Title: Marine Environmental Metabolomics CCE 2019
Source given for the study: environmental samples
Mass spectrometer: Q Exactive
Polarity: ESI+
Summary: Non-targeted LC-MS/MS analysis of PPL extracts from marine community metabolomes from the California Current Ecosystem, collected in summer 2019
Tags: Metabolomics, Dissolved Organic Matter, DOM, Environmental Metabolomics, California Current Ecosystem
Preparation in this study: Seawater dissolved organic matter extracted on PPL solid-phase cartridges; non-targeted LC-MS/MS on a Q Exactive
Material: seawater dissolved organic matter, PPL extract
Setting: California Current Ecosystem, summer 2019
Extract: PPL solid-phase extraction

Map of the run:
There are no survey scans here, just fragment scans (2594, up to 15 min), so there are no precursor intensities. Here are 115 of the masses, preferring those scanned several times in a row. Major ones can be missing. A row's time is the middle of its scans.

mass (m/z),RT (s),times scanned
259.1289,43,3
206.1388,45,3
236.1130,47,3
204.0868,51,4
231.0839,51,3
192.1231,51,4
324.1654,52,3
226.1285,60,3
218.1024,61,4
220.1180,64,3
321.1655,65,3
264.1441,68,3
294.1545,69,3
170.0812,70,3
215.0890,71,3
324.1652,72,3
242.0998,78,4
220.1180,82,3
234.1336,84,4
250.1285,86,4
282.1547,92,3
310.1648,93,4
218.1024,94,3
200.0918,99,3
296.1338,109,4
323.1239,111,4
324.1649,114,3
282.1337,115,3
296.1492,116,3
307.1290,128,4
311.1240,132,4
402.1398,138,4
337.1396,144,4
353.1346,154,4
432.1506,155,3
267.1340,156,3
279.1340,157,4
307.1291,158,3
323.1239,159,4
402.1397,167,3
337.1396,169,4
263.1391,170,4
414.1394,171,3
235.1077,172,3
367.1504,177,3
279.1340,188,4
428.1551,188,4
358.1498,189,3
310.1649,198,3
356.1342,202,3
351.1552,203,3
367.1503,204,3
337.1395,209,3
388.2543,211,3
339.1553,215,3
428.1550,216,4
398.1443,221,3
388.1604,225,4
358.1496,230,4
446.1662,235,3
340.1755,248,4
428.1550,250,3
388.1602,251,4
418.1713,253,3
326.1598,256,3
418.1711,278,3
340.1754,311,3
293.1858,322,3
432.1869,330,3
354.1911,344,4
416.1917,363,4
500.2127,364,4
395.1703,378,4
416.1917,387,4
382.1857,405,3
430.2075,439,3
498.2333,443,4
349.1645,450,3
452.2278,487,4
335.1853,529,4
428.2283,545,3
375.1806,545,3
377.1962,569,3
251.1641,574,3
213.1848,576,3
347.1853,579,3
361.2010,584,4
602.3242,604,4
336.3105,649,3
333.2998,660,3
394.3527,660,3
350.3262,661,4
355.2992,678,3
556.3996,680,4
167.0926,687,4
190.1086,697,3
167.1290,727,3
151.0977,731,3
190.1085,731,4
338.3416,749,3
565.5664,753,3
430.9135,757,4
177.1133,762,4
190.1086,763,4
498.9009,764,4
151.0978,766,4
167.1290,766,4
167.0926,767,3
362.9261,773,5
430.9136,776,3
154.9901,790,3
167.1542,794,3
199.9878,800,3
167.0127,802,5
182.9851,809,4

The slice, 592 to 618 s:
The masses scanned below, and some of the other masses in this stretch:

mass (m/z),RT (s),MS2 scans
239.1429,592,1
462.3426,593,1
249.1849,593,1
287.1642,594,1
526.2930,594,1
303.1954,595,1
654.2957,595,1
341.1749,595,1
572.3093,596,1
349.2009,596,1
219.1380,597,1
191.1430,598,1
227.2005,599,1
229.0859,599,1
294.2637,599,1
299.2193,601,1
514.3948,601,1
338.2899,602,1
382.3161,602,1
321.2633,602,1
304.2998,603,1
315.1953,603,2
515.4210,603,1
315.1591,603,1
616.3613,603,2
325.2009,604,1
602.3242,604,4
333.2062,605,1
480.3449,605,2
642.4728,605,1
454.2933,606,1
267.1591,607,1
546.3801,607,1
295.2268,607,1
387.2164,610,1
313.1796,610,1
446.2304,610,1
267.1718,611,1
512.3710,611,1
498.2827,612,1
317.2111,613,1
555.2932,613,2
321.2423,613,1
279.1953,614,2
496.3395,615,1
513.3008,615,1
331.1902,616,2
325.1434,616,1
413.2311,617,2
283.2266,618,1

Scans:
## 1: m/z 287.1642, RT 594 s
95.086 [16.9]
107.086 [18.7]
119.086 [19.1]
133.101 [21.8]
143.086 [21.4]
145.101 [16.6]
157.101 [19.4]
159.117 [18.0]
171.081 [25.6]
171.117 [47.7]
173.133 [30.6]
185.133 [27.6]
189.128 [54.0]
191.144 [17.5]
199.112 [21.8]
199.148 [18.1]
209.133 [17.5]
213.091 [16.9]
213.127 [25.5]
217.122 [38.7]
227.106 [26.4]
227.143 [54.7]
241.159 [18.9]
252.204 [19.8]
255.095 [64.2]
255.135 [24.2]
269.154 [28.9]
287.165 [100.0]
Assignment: Ion formula C18H23O3+; adduct and structure open. Estimated probability 1.00.
Peak formulas, by exact mass: 287.165: C18H23O3+ (precursor); 269.154: C18H21O2+; 241.159: C17H21O+; 227.143: C16H19O+; 217.122: C14H17O2+; 213.127: C15H17O+; 213.091: C14H13O2+; 209.133: C16H17+; 199.148: C15H19+; 199.112: C14H15O+; 191.144: C13H19O+; 189.128: C13H17O+; 185.133: C14H17+; 173.133: C13H17+; 171.117: C13H15+; 171.081: C12H11O+; 159.117: C12H15+; 157.101: C12H13+; 145.101: C11H13+; 143.086: C11H11+; 133.101: C10H13+; 119.086: C9H11+; 107.086: C8H11+; 95.086: C7H11+

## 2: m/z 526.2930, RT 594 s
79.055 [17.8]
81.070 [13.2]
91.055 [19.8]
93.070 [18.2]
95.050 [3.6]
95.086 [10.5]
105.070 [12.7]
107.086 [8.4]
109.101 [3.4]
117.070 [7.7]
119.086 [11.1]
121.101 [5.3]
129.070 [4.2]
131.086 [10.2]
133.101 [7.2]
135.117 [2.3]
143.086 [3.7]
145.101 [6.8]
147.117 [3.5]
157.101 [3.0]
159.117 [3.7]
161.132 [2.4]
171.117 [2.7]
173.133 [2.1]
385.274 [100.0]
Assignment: LPE 22:6, C27H44NO7P, [M+H]+; lysophosphatidylethanolamine by its class-specific fragments.
Peak formulas, by exact mass: 385.274: C25H37O3+; 145.101: C11H13+; 133.101: C10H13+; 131.086: C10H11+; 129.070: C10H9+; 121.101: C9H13+; 119.086: C9H11+; 117.070: C9H9+; 107.086: C8H11+; 105.070: C8H9+; 95.086: C7H11+; 93.070: C7H9+; 91.055: C7H7+; 81.070: C6H9+; 79.055: C6H7+

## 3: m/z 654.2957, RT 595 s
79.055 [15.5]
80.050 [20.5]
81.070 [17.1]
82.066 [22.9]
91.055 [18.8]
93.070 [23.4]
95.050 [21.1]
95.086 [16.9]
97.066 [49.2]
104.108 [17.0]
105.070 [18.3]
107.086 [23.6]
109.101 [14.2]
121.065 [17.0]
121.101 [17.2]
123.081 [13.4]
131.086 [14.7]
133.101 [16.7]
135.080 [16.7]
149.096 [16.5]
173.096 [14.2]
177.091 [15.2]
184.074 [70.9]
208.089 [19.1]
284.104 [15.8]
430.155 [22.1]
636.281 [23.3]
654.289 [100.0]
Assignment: Low-mass fragments fit 149.096 C10H13O+, 135.080 C9H11O+, 133.101 C10H13+, 131.086 C10H11+, 123.081 C8H11O+, 121.101 C9H13+, 121.065 C8H9O+, 109.101 C8H13+, 107.086 C8H11+, 105.070 C8H9+, 104.108 C5H14NO+, 97.066 C6H9O+, 95.086 C7H11+, 95.050 C6H7O+, 93.070 C7H9+, 91.055 C7H7+, 82.066 C5H8N+, 81.070 C6H9+, 80.050 C5H6N+, 79.055 C6H7+. Possible markers: 104.108 (choline), 91.055 (benzyl or tropylium). Ranked ion formulas (unconfirmed): C41H40N3O5+ 0.30. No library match.

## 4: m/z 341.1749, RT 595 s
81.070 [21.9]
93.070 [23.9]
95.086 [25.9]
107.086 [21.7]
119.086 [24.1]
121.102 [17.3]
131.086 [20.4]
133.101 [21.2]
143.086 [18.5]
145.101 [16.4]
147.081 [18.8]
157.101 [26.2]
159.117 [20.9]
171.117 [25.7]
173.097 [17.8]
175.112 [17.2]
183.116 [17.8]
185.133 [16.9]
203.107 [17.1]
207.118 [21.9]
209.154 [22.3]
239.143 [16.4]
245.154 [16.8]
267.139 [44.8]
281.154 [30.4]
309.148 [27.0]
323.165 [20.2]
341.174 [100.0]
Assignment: Ion formula C21H25O4+; adduct and structure open. Estimated probability 0.99.
Peak formulas, by exact mass: 341.174: C21H25O4+ (precursor); 323.165: C21H23O3+; 309.148: C20H21O3+; 281.154: C19H21O2+; 267.139: C18H19O2+; 245.154: C16H21O2+; 239.143: C17H19O+; 209.154: C13H21O2+; 207.118: C16H15+; 203.107: C13H15O2+; 185.133: C14H17+; 183.116: C14H15+; 175.112: C12H15O+; 173.097: C12H13O+; 171.117: C13H15+; 159.117: C12H15+; 157.101: C12H13+; 147.081: C10H11O+; 145.101: C11H13+; 143.086: C11H11+; 133.101: C10H13+; 131.086: C10H11+; 121.102: C9H13+; 119.086: C9H11+; 107.086: C8H11+; 95.086: C7H11+; 93.070: C7H9+; 81.070: C6H9+

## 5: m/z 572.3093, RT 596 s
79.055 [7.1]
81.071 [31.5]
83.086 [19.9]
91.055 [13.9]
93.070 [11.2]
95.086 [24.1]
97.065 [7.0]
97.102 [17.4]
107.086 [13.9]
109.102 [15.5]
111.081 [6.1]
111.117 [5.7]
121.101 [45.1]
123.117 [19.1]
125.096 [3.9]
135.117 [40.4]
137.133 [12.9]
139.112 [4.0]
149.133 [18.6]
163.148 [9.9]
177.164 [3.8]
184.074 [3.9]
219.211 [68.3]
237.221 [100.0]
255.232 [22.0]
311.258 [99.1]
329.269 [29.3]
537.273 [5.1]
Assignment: Probably SQMG 16:1, C25H46O11S, as [M+NH4]+. Estimated probability 0.79.
Peak formulas, by exact mass: 537.273: C25H45O10S+; 329.269: C19H37O4+; 311.258: C19H35O3+; 255.232: C16H31O2+; 237.221: C16H29O+; 219.211: C16H27+; 163.148: C12H19+; 149.133: C11H17+; 137.133: C10H17+; 135.117: C10H15+; 123.117: C9H15+; 121.101: C9H13+; 111.117: C8H15+; 111.081: C7H11O+; 109.102: C8H13+; 107.086: C8H11+; 97.102: C7H13+; 97.065: C6H9O+; 95.086: C7H11+; 93.070: C7H9+; 91.055: C7H7+; 83.086: C6H11+; 81.071: C6H9+; 79.055: C6H7+

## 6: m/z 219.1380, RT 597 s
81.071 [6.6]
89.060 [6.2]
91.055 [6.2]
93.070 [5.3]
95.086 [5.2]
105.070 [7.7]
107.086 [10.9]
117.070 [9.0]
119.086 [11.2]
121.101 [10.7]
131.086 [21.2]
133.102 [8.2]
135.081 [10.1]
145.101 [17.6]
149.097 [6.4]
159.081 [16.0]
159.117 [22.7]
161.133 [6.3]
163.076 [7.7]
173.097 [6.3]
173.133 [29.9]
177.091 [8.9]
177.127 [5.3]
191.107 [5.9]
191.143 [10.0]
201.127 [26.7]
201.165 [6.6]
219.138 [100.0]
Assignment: Ion formula C14H19O2+; adduct and structure open. Estimated probability 1.00.
Peak formulas, by exact mass: 219.138: C14H19O2+ (precursor); 201.127: C14H17O+; 191.143: C13H19O+; 191.107: C12H15O2+; 177.127: C12H17O+; 177.091: C11H13O2+; 173.133: C13H17+; 173.097: C12H13O+; 163.076: C10H11O2+; 161.133: C12H17+; 159.117: C12H15+; 159.081: C11H11O+; 149.097: C10H13O+; 145.101: C11H13+; 135.081: C9H11O+; 133.102: C10H13+; 131.086: C10H11+; 121.101: C9H13+; 119.086: C9H11+; 117.070: C9H9+; 107.086: C8H11+; 105.070: C8H9+; 95.086: C7H11+; 93.070: C7H9+; 91.055: C7H7+; 81.071: C6H9+

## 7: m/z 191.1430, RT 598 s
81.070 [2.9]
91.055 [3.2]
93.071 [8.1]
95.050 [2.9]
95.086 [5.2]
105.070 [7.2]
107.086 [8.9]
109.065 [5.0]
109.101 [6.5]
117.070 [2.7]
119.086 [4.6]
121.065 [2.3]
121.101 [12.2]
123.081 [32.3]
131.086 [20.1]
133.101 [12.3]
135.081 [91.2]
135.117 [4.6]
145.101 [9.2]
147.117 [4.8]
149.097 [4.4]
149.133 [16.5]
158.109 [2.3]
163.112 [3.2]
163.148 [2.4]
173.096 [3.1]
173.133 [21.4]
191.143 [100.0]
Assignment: Ion formula C13H19O+; adduct and structure open. Estimated probability 1.00.
Peak formulas, by exact mass: 191.143: C13H19O+ (precursor); 173.133: C13H17+; 149.133: C11H17+; 149.097: C10H13O+; 147.117: C11H15+; 145.101: C11H13+; 135.117: C10H15+; 135.081: C9H11O+; 133.101: C10H13+; 131.086: C10H11+; 123.081: C8H11O+; 121.101: C9H13+; 119.086: C9H11+; 109.101: C8H13+; 109.065: C7H9O+; 107.086: C8H11+; 105.070: C8H9+; 95.086: C7H11+; 93.071: C7H9+

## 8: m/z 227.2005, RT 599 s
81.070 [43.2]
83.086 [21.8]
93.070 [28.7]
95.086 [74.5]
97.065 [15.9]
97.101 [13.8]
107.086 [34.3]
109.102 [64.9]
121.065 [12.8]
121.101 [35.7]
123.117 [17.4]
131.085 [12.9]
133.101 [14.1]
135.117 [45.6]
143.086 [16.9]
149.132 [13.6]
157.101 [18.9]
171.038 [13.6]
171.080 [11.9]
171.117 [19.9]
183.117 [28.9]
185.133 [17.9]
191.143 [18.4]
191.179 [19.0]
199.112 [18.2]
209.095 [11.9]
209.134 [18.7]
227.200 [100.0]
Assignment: Ion C14H27O2+, likely [M+H]+ of C14H26O2; structure open. Estimated probability 0.90.
Peak formulas, by exact mass: 227.200: C14H27O2+ (precursor); 191.179: C14H23+; 123.117: C9H15+; 121.101: C9H13+; 109.102: C8H13+; 107.086: C8H11+; 97.101: C7H13+; 97.065: C6H9O+; 95.086: C7H11+; 93.070: C7H9+; 83.086: C6H11+; 81.070: C6H9+
Structure candidates for C14H26O2 [M+H]+, most likely first: 14-hydroxytetradec-9-en-2-one, CC(=O)CCCCCCC=CCCCCO (0.12); not listed (0.88)

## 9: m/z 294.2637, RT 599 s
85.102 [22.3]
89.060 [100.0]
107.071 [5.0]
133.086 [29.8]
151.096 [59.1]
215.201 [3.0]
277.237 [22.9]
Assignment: Ion C15H36NO4+, likely [M+NH4]+ of C15H32O4; structure open. Estimated probability 0.99. Class: Organooxygen compounds.
Peak formulas, by exact mass: 151.096: C6H15O4+; 107.071: C4H11O3+; 85.102: C6H13+
Structure candidates for C15H32O4 [M+NH4]+, most likely first: 2-[2-(2-nonoxyethoxy)ethoxy]ethanol, CCCCCCCCCOCCOCCOCCO (0.45); 2-[2-[2-(7-methyloctoxy)ethoxy]ethoxy]ethanol, CC(C)CCCCCCOCCOCCOCCO (0.04); not listed (0.51)

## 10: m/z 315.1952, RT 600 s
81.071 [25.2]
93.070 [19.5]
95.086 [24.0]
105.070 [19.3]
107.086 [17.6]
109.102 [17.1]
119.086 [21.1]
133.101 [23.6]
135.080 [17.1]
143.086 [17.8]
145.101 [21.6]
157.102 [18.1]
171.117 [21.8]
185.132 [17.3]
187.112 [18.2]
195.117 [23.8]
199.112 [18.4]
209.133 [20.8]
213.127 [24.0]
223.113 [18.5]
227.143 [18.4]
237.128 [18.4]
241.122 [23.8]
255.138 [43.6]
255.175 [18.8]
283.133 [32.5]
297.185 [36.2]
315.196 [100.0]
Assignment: Ion formula C20H27O3+; adduct and structure open. Estimated probability 1.00.
Peak formulas, by exact mass: 315.196: C20H27O3+ (precursor); 297.185: C20H25O2+; 255.175: C18H23O+; 255.138: C17H19O2+; 241.122: C16H17O2+; 237.128: C17H17O+; 227.143: C16H19O+; 213.127: C15H17O+; 209.133: C16H17+; 199.112: C14H15O+; 195.117: C15H15+; 187.112: C13H15O+; 185.132: C14H17+; 171.117: C13H15+; 157.102: C12H13+; 145.101: C11H13+; 143.086: C11H11+; 135.080: C9H11O+; 133.101: C10H13+; 119.086: C9H11+; 109.102: C8H13+; 107.086: C8H11+; 105.070: C8H9+; 95.086: C7H11+; 93.070: C7H9+; 81.071: C6H9+

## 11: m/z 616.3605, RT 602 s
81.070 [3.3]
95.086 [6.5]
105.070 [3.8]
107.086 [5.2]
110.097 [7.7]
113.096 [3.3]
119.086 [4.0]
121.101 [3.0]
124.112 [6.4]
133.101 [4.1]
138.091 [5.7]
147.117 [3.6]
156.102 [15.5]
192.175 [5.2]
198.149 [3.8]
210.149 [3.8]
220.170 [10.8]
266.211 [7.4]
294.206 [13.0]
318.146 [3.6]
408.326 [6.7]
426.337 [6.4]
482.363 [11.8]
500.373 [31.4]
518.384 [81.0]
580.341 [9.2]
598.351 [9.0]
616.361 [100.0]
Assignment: Level 4: C31H54NO9P | [M+H]+.
Peak formulas, by exact mass: 616.361: C31H55NO9P+ (precursor); 598.351: C31H53NO8P+; 580.341: C31H51NO7P+; 518.384: C31H52NO5+; 408.326: C21H47NO4P+; 318.146: C14H25NO5P+; 294.206: C17H28NO3+; 266.211: C16H28NO2+; 220.170: C14H22NO+; 210.149: C12H20NO2+; 198.149: C11H20NO2+; 192.175: C13H22N+; 156.102: C8H14NO2+; 147.117: C11H15+; 138.091: C8H12NO+; 133.101: C10H13+; 124.112: C8H14N+; 119.086: C9H11+; 113.096: C7H13O+; 110.097: C7H12N+; 107.086: C8H11+; 105.070: C8H9+; 95.086: C7H11+; 81.070: C6H9+

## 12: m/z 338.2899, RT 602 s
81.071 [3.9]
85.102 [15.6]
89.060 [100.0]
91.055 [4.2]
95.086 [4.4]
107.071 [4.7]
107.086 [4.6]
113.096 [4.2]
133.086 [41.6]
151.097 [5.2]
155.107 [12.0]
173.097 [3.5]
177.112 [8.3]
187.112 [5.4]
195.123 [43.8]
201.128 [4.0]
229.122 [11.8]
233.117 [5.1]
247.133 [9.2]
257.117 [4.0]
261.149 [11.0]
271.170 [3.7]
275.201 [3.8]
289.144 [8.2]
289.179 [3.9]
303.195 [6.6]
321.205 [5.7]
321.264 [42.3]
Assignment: Ion C17H40NO5+, likely [M+NH4]+ of C17H36O5; structure open. Estimated probability 0.95.
Peak formulas, by exact mass: 321.264: C17H37O5+; 195.123: C8H19O5+; 155.107: C9H15O2+; 151.097: C6H15O4+; 113.096: C7H13O+; 107.086: C8H11+; 107.071: C4H11O3+; 95.086: C7H11+; 91.055: C7H7+; 85.102: C6H13+
Structure candidates for C17H36O5 [M+NH4]+, most likely first: 2-[2-[2-(2-nonoxyethoxy)ethoxy]ethoxy]ethanol, CCCCCCCCCOCCOCCOCCOCCO (0.34); 2-[2-[2-[2-(7-methyloctoxy)ethoxy]ethoxy]ethoxy]ethanol, CC(C)CCCCCCOCCOCCOCCOCCO (0.06); not listed (0.60)

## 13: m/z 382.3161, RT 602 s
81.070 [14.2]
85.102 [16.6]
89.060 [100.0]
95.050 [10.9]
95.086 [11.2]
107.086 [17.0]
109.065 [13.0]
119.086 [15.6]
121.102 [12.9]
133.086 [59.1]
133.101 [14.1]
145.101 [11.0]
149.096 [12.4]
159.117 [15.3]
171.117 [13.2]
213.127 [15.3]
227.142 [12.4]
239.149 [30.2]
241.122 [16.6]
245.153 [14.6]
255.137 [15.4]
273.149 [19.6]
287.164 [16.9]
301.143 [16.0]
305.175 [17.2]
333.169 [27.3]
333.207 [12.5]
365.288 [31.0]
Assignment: Ion C19H44NO6+, likely [M+NH4]+ of C19H40O6; structure open. Estimated probability 0.98.
Peak formulas, by exact mass: 239.149: C10H23O6+; 171.117: C13H15+; 159.117: C12H15+; 149.096: C10H13O+; 145.101: C11H13+; 133.101: C10H13+; 133.086: C6H13O3+; 121.102: C9H13+; 119.086: C9H11+; 109.065: C7H9O+; 107.086: C8H11+; 95.086: C7H11+; 95.050: C6H7O+; 89.060: C4H9O2+; 85.102: C6H13+; 81.070: C6H9+
Structure candidates for C19H40O6 [M+NH4]+, most likely first: 3,6,9,12,15-Pentaoxatetracosan-1-ol, CCCCCCCCCOCCOCCOCCOCCOCCO (0.18); not listed (0.82)

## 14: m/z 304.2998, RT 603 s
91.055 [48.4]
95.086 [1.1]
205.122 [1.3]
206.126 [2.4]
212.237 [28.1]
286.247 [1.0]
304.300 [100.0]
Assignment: [M]+ of C21H38N: Benzododecinium, CCCCCCCCCCCC[N+](C)(C)Cc1ccccc1, or an isomer much like it. Estimated probability 0.97.
Peak formulas, by exact mass: 304.300: C21H38N+ (precursor); 212.237: C14H30N+; 91.055: C7H7+

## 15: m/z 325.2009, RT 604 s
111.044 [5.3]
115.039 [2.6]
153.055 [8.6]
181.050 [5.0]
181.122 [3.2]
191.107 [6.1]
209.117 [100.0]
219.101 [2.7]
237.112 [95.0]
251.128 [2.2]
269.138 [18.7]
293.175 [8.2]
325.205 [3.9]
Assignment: Tentative composition C18H29O5+. Estimated probability 0.84.
Peak formulas, by exact mass: 325.205: C18H29O5+ (precursor); 293.175: C17H25O4+; 269.138: C14H21O5+; 237.112: C13H17O4+; 209.117: C12H17O3+; 191.107: C12H15O2+; 181.050: C9H9O4+; 153.055: C8H9O3+; 111.044: C6H7O2+

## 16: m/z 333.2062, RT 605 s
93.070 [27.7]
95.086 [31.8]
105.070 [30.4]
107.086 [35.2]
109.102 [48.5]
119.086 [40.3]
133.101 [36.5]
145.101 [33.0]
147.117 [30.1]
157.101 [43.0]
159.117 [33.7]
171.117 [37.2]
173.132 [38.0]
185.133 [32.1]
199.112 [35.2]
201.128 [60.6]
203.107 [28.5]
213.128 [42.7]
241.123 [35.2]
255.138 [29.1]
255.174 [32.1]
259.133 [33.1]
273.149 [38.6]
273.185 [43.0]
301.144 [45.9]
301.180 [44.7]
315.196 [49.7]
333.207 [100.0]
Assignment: Ion formula C20H29O4+; adduct and structure open. Estimated probability 1.00.
Peak formulas, by exact mass: 333.207: C20H29O4+ (precursor); 315.196: C20H27O3+; 301.180: C19H25O3+; 273.185: C18H25O2+; 273.149: C17H21O3+; 259.133: C16H19O3+; 255.174: C18H23O+; 255.138: C17H19O2+; 213.128: C15H17O+; 203.107: C13H15O2+; 201.128: C14H17O+; 199.112: C14H15O+; 185.133: C14H17+; 173.132: C13H17+; 171.117: C13H15+; 159.117: C12H15+; 157.101: C12H13+; 147.117: C11H15+; 145.101: C11H13+; 133.101: C10H13+; 119.086: C9H11+; 109.102: C8H13+; 107.086: C8H11+; 105.070: C8H9+; 95.086: C7H11+; 93.070: C7H9+

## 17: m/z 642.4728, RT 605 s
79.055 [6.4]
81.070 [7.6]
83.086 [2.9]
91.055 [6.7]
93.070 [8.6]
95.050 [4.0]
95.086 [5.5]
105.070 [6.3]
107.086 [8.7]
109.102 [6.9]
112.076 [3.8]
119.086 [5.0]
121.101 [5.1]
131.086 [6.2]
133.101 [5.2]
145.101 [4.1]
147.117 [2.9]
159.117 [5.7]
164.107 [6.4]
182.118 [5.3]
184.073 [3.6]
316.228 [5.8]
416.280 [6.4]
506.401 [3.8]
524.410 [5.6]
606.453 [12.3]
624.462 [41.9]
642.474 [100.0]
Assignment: Ion formula C39H64NO6+; adduct and structure open. Estimated probability 0.97.
Peak formulas, by exact mass: 642.474: C39H64NO6+ (precursor); 624.462: C39H62NO5+; 606.453: C39H60NO4+; 524.410: C34H54NO3+; 506.401: C34H52NO2+; 416.280: C25H38NO4+; 316.228: C20H30NO2+; 182.118: C10H16NO2+; 164.107: C10H14NO+; 159.117: C12H15+; 147.117: C11H15+; 145.101: C11H13+; 133.101: C10H13+; 131.086: C10H11+; 121.101: C9H13+; 119.086: C9H11+; 112.076: C6H10NO+; 109.102: C8H13+; 107.086: C8H11+; 105.070: C8H9+; 95.086: C7H11+; 95.050: C6H7O+; 93.070: C7H9+; 91.055: C7H7+; 83.086: C6H11+; 81.070: C6H9+; 79.055: C6H7+

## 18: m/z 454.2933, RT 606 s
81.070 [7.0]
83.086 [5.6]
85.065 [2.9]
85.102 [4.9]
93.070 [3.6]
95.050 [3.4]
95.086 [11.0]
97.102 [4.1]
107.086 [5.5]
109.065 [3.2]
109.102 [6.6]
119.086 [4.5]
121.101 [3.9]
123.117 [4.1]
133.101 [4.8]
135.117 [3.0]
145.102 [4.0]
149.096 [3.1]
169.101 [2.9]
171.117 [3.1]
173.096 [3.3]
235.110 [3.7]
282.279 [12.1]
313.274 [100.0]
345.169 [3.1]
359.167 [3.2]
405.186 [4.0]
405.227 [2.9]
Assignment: Level 3: LPE 16:0 | C21H44NO7P | [M+H]+. The spectrum gives chain length, not branching or attachment site.
Peak formulas, by exact mass: 313.274: C19H37O3+; 145.102: C11H13+; 133.101: C10H13+; 123.117: C9H15+; 119.086: C9H11+; 109.102: C8H13+; 107.086: C8H11+; 97.102: C7H13+; 95.086: C7H11+; 85.102: C6H13+; 83.086: C6H11+; 81.070: C6H9+

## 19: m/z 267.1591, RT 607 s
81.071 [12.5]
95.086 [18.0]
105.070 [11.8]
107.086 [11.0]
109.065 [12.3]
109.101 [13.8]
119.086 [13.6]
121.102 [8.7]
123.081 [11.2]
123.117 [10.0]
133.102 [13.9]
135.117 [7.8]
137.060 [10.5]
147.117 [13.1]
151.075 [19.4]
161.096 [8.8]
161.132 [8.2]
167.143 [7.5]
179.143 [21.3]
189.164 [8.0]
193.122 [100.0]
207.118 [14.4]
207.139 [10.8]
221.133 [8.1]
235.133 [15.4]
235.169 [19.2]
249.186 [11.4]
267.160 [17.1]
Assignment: Ion C15H23O4+, likely [M+H]+ of C15H22O4; structure open. Estimated probability 0.94.
Peak formulas, by exact mass: 267.160: C15H23O4+ (precursor); 235.133: C14H19O3+; 207.139: C13H19O2+; 193.122: C12H17O2+; 189.164: C14H21+; 179.143: C12H19O+; 167.143: C11H19O+; 161.132: C12H17+; 161.096: C11H13O+; 151.075: C9H11O2+; 147.117: C11H15+; 137.060: C8H9O2+; 135.117: C10H15+; 133.102: C10H13+; 123.117: C9H15+; 123.081: C8H11O+; 121.102: C9H13+; 119.086: C9H11+; 109.101: C8H13+; 109.065: C7H9O+; 107.086: C8H11+; 105.070: C8H9+; 95.086: C7H11+; 81.071: C6H9+

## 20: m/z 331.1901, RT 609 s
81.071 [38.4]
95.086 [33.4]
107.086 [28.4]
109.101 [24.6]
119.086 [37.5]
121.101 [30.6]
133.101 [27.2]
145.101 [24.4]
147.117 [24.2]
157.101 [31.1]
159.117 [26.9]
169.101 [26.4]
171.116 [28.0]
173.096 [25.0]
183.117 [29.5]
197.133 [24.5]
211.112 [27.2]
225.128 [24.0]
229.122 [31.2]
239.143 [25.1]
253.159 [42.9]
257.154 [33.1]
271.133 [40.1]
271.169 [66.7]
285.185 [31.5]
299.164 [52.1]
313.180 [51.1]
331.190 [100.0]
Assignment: Ion formula C20H27O4+; adduct and structure open. Estimated probability 1.00.
Peak formulas, by exact mass: 331.190: C20H27O4+ (precursor); 313.180: C20H25O3+; 299.164: C19H23O3+; 285.185: C19H25O2+; 271.169: C18H23O2+; 271.133: C17H19O3+; 257.154: C17H21O2+; 253.159: C18H21O+; 239.143: C17H19O+; 229.122: C15H17O2+; 225.128: C16H17O+; 211.112: C15H15O+; 197.133: C15H17+; 183.117: C14H15+; 173.096: C12H13O+; 171.116: C13H15+; 169.101: C13H13+; 159.117: C12H15+; 157.101: C12H13+; 147.117: C11H15+; 145.101: C11H13+; 133.101: C10H13+; 121.101: C9H13+; 119.086: C9H11+; 109.101: C8H13+; 107.086: C8H11+; 95.086: C7H11+; 81.071: C6H9+

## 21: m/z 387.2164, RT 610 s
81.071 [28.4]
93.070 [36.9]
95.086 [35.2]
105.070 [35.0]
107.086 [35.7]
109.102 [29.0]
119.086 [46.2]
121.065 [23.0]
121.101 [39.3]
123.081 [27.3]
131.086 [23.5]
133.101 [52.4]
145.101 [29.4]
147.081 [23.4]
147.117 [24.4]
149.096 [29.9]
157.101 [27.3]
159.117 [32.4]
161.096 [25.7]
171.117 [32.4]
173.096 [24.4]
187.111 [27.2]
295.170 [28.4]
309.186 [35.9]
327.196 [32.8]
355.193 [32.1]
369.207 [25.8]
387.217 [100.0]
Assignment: Ion formula C23H31O5+; adduct and structure open. Estimated probability 1.00.
Peak formulas, by exact mass: 387.217: C23H31O5+ (precursor); 369.207: C23H29O4+; 327.196: C21H27O3+; 309.186: C21H25O2+; 295.170: C20H23O2+; 187.111: C13H15O+; 173.096: C12H13O+; 171.117: C13H15+; 161.096: C11H13O+; 159.117: C12H15+; 157.101: C12H13+; 149.096: C10H13O+; 147.117: C11H15+; 147.081: C10H11O+; 145.101: C11H13+; 133.101: C10H13+; 131.086: C10H11+; 123.081: C8H11O+; 121.101: C9H13+; 121.065: C8H9O+; 119.086: C9H11+; 109.102: C8H13+; 107.086: C8H11+; 105.070: C8H9+; 95.086: C7H11+; 93.070: C7H9+; 81.071: C6H9+

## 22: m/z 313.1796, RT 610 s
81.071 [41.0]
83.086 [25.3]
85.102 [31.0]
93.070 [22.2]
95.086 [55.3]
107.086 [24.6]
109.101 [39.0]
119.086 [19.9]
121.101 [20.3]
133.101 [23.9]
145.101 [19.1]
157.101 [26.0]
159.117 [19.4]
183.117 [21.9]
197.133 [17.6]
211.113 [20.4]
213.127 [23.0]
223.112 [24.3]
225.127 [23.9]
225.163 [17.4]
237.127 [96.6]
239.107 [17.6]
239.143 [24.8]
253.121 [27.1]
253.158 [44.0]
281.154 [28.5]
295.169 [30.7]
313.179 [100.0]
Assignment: Ion formula C20H25O3+; adduct and structure open. Estimated probability 1.00.
Peak formulas, by exact mass: 313.179: C20H25O3+ (precursor); 281.154: C19H21O2+; 239.143: C17H19O+; 239.107: C16H15O2+; 237.127: C17H17O+; 225.127: C16H17O+; 223.112: C16H15O+; 213.127: C15H17O+; 211.113: C15H15O+; 197.133: C15H17+; 183.117: C14H15+; 159.117: C12H15+; 157.101: C12H13+; 145.101: C11H13+; 133.101: C10H13+; 121.101: C9H13+; 119.086: C9H11+; 109.101: C8H13+; 107.086: C8H11+; 95.086: C7H11+; 93.070: C7H9+; 85.102: C6H13+; 83.086: C6H11+; 81.071: C6H9+

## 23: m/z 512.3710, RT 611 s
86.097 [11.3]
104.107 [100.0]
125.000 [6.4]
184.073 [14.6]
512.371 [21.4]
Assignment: Ion formula C25H55NO7P+; adduct and structure open. Estimated probability 0.99.
Peak formulas, by exact mass: 512.371: C25H55NO7P+ (precursor); 184.073: C5H15NO4P+; 125.000: C2H6O4P+; 104.107: C5H14NO+; 86.097: C5H12N+

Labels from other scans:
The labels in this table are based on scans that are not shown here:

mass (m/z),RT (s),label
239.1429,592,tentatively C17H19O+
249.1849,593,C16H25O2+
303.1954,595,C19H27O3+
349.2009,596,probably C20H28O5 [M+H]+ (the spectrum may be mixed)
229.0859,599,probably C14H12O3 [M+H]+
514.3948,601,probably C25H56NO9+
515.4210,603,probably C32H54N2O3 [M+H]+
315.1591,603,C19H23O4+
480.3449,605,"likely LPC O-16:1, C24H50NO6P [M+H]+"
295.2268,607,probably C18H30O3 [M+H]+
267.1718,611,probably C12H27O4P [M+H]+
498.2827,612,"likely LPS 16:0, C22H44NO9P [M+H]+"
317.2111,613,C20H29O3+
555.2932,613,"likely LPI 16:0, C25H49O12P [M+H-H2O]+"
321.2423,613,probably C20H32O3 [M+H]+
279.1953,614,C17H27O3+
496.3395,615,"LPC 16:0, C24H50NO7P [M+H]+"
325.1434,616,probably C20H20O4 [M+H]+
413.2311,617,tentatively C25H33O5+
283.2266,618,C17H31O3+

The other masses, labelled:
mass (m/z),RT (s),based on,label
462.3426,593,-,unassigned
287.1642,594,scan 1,C18H23O3+
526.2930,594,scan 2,"LPE 22:6, C27H44NO7P [M+H]+"
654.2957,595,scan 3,unassigned
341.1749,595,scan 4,C21H25O4+
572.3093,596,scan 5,"likely SQMG 16:1, C25H46O11S [M+NH4]+"
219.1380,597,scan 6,C14H19O2+
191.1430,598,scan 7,C13H19O+
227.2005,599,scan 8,probably C14H26O2 [M+H]+
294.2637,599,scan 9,probably C15H32O4 [M+NH4]+
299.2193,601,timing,probably [M+Na]+ of the molecule that gives 294.2637 (C15H32O4)
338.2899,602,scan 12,probably C17H36O5 [M+NH4]+
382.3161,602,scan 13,probably C19H40O6 [M+NH4]+
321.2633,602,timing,probably [M+H]+ of the molecule that gives 338.2899 (C17H36O5)
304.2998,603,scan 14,"Benzododecinium or an isomer, C21H38N [M]+, usually a lab contaminant"
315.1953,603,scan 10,C20H27O3+
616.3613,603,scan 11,probably C31H54NO9P [M+H]+
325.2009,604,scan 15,tentatively C18H29O5+
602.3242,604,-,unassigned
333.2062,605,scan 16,C20H29O4+
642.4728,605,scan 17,C39H64NO6+
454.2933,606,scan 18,"LPE 16:0, C21H44NO7P [M+H]+"
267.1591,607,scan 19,probably C15H22O4 [M+H]+
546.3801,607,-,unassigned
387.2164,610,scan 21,C23H31O5+
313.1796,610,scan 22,C20H25O3+
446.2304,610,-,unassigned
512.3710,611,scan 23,C25H55NO7P+
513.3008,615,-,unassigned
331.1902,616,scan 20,C20H27O4+

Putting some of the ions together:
- At 599 s, 2 masses probably come from one molecule, C15H32O4: 294.2637 [M+NH4]+ and 299.2193 [M+Na]+.
- At 602 s, 2 masses probably come from one molecule, C17H36O5: 338.2899 [M+NH4]+ and 321.2633 [M+H]+.